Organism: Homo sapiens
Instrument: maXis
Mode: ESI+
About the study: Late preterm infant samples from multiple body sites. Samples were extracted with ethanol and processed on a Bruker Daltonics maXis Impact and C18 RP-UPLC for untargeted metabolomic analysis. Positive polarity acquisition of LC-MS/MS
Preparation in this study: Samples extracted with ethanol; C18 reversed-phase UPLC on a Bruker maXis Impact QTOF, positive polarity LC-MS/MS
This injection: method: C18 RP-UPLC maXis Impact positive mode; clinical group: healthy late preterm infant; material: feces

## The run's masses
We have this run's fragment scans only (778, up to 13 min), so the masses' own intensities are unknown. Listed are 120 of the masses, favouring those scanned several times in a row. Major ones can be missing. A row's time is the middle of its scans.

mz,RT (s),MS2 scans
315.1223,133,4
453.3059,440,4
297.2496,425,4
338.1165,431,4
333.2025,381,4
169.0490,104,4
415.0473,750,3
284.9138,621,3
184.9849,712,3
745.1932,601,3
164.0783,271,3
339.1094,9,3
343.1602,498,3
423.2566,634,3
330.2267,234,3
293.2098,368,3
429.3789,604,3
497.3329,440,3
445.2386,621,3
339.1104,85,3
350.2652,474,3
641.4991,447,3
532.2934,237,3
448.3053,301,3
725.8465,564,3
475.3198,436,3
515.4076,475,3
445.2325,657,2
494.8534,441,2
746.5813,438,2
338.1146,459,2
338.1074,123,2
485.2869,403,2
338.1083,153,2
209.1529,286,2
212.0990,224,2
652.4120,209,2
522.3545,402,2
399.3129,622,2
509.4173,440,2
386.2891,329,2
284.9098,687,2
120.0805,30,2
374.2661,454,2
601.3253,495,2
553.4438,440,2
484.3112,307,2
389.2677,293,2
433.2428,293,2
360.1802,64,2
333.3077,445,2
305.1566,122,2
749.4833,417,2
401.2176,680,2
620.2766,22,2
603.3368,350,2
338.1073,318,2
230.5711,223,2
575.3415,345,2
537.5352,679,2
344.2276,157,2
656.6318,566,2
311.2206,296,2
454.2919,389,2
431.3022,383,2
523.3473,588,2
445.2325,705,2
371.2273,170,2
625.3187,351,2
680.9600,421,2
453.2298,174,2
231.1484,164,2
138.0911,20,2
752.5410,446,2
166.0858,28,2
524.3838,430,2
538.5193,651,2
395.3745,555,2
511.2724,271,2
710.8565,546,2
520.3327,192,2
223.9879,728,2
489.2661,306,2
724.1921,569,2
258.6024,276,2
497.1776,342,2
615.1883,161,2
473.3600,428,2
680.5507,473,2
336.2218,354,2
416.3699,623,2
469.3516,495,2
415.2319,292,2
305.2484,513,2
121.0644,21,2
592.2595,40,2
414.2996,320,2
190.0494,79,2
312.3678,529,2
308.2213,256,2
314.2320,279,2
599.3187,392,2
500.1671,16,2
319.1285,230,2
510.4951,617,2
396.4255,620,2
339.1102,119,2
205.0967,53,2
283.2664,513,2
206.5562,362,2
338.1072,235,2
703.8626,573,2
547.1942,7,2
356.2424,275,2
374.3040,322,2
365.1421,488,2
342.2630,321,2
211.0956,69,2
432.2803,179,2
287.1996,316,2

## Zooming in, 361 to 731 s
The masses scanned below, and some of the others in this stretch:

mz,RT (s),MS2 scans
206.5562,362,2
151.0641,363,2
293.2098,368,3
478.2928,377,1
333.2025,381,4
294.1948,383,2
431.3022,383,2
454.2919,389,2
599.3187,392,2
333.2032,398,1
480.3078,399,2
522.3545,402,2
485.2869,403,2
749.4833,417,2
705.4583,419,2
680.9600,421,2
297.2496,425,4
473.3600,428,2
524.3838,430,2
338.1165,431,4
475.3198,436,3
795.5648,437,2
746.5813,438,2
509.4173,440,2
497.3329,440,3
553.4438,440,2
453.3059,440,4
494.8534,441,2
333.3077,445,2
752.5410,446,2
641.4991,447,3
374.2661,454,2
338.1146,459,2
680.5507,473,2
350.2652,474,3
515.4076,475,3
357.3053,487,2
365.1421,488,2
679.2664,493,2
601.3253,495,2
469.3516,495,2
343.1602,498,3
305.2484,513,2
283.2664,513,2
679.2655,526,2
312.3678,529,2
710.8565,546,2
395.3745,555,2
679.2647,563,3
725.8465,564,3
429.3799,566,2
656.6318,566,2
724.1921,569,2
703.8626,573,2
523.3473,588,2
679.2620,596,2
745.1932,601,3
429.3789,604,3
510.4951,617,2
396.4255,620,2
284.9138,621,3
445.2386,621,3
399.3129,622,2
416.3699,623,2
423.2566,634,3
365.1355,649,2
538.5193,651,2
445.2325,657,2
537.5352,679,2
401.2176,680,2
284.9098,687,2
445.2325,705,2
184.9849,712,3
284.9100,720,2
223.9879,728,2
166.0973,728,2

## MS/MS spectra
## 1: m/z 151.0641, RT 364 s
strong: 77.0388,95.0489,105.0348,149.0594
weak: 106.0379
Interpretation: Small ions: 95.0489 C6H7O+, 77.0388 C6H5+.

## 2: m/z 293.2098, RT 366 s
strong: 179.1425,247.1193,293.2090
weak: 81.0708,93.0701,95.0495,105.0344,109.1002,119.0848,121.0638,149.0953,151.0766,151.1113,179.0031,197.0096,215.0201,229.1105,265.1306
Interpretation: Tentative composition C18H29O3+. A better scan would help confirm this.

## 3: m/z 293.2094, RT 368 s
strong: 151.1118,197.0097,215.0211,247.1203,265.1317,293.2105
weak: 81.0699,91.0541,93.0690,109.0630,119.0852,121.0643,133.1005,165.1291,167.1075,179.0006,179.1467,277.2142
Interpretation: Ion formula C18H29O3+; adduct and structure open. A better scan would help confirm this.

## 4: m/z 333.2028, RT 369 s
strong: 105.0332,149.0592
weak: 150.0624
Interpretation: Ion C18H30NaO4+, likely [M+Na]+ of C18H30O4; structure open. Another ion of the same compound would help confirm this.
Peak assignments:
  105.0332 = C7H5O+
  149.0592 = C9H9O2+

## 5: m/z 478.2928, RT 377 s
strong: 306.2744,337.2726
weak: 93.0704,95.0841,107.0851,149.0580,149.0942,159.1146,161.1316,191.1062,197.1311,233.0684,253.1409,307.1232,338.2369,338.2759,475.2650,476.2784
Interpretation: LPE 18:2, C23H44NO7P, [M+H]+; lysophosphatidylethanolamine by its class-specific fragments.
Peak assignments:
  93.0704 = C7H9+
  107.0851 = C8H11+
  161.1316 = C12H17+
  191.1062 = C12H15O2+
  197.1311 = C15H17+
  337.2726 = C21H37O3+

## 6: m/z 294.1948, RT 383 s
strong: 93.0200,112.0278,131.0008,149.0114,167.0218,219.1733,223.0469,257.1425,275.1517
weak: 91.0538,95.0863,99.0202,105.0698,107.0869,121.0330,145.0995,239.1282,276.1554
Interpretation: Small ions: 105.0698 C8H9+, 91.0538 C7H7+.

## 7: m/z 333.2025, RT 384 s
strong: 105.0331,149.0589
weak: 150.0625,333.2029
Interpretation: Candidate ion formulas, none certain: C18H30NaO4+, score 0.25.

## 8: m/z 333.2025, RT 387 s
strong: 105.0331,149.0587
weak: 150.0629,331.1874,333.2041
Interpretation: Ion C18H30NaO4+, likely [M+Na]+ of C18H30O4; structure open. Another ion of the same compound would help confirm this.
Peak assignments:
  105.0331 = C7H5O+
  149.0587 = C9H9O2+
  333.2041 = C18H30NaO4+ precursor

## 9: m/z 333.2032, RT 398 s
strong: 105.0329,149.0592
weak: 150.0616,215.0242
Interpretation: Tentative composition C18H30NaO4+. Another ion of the same compound would help confirm this.
Peak assignments:
  105.0329 = C7H5O+
  149.0592 = C9H9O2+

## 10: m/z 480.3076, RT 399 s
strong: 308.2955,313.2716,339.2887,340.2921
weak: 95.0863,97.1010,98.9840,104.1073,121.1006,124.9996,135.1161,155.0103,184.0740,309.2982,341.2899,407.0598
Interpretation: Ion formula C23H47NO7P+; adduct and structure open. Likely class: Glycerophospholipids.
Peak assignments:
  97.1010 = C7H13+
  98.9840 = H4O4P+
  104.1073 = C5H14NO+
  121.1006 = C9H13+
  124.9996 = C2H6O4P+
  135.1161 = C10H15+
  155.0103 = C3H8O5P+
  313.2716 = C19H37O3+
  339.2887 = C21H39O3+

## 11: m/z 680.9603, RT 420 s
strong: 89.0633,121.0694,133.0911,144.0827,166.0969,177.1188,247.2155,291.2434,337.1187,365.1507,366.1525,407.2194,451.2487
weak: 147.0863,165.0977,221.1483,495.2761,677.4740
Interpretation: Small ions: 166.0969 C8H12N3O+.

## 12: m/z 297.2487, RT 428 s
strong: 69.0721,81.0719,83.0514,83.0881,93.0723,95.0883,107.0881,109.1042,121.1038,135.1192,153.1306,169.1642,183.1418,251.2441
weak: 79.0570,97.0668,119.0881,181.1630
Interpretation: Losses from the precursor: CH2O2 to 251.2441.

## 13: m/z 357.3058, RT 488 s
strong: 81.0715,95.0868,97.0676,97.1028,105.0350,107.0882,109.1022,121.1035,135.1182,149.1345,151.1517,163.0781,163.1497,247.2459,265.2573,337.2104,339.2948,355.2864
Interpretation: Losses from the precursor: H2O to 339.2948.

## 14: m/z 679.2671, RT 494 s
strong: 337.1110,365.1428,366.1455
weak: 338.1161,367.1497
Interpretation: Candidate ion formulas, none certain: C25H48N2O17P+, score 0.10.

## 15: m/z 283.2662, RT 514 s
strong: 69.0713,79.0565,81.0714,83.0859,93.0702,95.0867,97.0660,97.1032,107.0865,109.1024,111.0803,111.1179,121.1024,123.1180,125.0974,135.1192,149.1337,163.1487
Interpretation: Small ions: 83.0859 C6H11+.

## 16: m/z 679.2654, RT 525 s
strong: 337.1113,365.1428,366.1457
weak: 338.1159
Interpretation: Candidate ion formulas, none certain: C27H43N4O16+, score 0.58. If right, neutral C27H42N4O16, [M+H]+.

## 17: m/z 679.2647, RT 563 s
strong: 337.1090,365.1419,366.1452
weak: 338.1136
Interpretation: Candidate ion formulas, none certain: C27H43N4O16+, score 0.33.

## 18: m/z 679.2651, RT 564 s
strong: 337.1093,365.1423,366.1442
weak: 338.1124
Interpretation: Candidate ion formulas, none certain: C27H43N4O16+, score 0.44.

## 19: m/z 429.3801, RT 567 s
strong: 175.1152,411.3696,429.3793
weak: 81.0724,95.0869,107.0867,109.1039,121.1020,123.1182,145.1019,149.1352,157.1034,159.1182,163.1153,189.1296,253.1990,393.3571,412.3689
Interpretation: Losses from the precursor: H2O to 411.3696, 2 H2O to 393.3571.

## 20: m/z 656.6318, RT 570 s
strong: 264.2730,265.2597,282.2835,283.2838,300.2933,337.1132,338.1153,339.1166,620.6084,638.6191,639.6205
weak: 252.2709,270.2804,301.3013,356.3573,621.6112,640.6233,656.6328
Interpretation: Losses from the precursor: H2O to 638.6191, 2 H2O to 620.6084.

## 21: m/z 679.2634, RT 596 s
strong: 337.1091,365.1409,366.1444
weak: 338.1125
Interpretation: Candidate ion formulas, none certain: C27H43N4O16+, score 0.08.

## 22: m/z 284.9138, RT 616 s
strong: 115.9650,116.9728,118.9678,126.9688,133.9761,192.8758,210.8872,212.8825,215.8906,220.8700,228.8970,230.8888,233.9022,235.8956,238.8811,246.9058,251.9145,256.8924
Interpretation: Likely inorganic or metal-containing ion.

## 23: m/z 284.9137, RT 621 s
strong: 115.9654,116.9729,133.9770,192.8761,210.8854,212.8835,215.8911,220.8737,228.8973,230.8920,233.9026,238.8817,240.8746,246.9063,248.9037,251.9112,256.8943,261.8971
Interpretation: Likely inorganic or metal-containing ion.

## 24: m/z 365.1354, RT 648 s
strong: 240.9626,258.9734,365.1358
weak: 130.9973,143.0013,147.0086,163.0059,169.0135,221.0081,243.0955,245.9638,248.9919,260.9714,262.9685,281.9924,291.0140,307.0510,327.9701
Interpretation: Tentative composition C20H22NaO5+. A better scan would help confirm this.

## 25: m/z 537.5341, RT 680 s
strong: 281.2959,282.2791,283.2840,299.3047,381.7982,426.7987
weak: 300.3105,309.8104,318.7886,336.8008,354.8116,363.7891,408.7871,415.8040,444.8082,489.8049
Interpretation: [M+H]+ of C34H68N2O2; a weak lead is N-[2-(hexadecanoylamino)ethyl]hexadecanamide, CCCCCCCCCCCCCCCC(=O)NCCNC(=O)CCCCCCCCCCCCCCC or something close to it. Likely class: Fatty Acyls.
Peak assignments:
  282.2791 = C18H36NO+
  299.3047 = C18H39N2O+

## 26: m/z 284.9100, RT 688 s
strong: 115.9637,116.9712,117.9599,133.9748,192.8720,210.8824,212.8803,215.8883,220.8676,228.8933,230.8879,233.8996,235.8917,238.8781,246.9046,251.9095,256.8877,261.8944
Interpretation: Likely inorganic or metal-containing ion.

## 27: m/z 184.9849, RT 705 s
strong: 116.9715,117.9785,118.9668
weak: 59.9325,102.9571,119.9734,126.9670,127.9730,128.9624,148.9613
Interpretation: Likely inorganic or metal-containing ion.

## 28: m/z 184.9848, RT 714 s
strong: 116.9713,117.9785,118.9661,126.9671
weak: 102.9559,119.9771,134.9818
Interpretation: Likely inorganic or metal-containing ion.

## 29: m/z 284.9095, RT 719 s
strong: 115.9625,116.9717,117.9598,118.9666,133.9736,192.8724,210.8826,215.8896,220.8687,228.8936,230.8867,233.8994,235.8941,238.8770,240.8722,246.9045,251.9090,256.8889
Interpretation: Likely inorganic or metal-containing ion.

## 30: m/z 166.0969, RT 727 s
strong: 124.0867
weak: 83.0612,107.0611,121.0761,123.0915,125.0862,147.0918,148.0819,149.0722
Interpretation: Ion C8H12N3O+, likely [M+H]+ of C8H11N3O; structure open. A better scan would help confirm this.
Possible structures for C8H11N3O [M+H]+ (probability):
  N-(2,5-dimethylpyrimidin-4-yl)acetamide, CC(=O)Nc1nc(C)ncc1C (in silico): 8%
  CC(=O)Nc1cnc(C)nc1C (in silico): 4%
  CC(=O)Nc1nc(C)cnc1C (in silico): 3%
  other: 85%
Peak assignments:
  121.0761 = C7H9N2+ (CH3NO lost)
  123.0915 = C7H11N2+ (HNCO lost)
  124.0867 = C6H10N3+ (C2H2O lost)

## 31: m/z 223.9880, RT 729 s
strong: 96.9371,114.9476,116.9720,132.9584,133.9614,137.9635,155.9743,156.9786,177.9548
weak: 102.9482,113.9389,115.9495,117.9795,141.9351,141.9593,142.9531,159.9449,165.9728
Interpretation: Likely inorganic or metal-containing ion.

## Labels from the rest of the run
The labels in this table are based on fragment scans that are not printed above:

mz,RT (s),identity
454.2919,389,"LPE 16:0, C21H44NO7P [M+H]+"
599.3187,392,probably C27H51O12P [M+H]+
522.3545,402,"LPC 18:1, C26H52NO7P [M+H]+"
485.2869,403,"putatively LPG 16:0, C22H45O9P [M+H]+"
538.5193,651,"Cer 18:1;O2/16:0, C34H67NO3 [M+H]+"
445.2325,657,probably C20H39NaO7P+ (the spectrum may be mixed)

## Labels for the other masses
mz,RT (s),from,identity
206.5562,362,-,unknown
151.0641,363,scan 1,unknown
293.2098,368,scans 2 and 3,tentatively C18H29O3+
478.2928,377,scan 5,"LPE 18:2, C23H44NO7P [M+H]+"
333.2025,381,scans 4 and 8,probably C18H30O4 [M+Na]+
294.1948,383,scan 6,unknown
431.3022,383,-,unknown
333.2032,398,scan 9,tentatively C18H30NaO4+
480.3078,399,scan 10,C23H47NO7P+
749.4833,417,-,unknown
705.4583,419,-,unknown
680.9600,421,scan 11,unknown
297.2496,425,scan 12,unknown
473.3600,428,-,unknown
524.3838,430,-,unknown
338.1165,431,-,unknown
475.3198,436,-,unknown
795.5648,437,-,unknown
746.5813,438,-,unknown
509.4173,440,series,"likely an ethoxylated polymer, in a series 44.026 Da apart in neutral mass"
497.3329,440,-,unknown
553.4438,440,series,"likely an ethoxylated polymer, in a series 44.026 Da apart in neutral mass"
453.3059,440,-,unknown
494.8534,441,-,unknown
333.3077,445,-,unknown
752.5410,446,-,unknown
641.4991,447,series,"likely an ethoxylated polymer, in a series 44.026 Da apart in neutral mass"
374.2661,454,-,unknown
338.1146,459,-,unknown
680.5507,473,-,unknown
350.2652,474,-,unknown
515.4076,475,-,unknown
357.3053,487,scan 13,unknown
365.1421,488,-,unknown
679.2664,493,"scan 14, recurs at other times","unknown (perhaps background, or a peak's tail)"
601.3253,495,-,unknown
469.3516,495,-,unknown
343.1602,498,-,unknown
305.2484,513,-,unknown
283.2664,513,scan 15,unknown
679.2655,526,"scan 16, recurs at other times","unknown (perhaps background, or a peak's tail)"
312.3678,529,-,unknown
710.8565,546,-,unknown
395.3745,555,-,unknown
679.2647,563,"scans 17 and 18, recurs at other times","unknown (perhaps background, or a peak's tail)"
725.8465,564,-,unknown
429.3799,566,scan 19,unknown
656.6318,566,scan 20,unknown
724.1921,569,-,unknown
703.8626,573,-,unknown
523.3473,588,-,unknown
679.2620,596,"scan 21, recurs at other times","unknown (perhaps background, or a peak's tail)"
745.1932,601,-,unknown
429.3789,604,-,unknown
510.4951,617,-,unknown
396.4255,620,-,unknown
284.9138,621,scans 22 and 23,probably an inorganic or metal-containing ion
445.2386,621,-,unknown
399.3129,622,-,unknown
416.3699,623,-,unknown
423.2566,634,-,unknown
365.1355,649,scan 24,tentatively C20H22NaO5+
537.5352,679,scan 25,"tentatively N-[2-(hexadecanoylamino)ethyl]hexadecanamide or an isomer, C34H68N2O2 [M+H]+, usually a lab contaminant"
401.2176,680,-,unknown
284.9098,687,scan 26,probably an inorganic or metal-containing ion
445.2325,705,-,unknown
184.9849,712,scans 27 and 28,probably an inorganic or metal-containing ion
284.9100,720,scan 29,probably an inorganic or metal-containing ion
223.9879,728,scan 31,probably an inorganic or metal-containing ion
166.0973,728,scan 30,probably C8H11N3O [M+H]+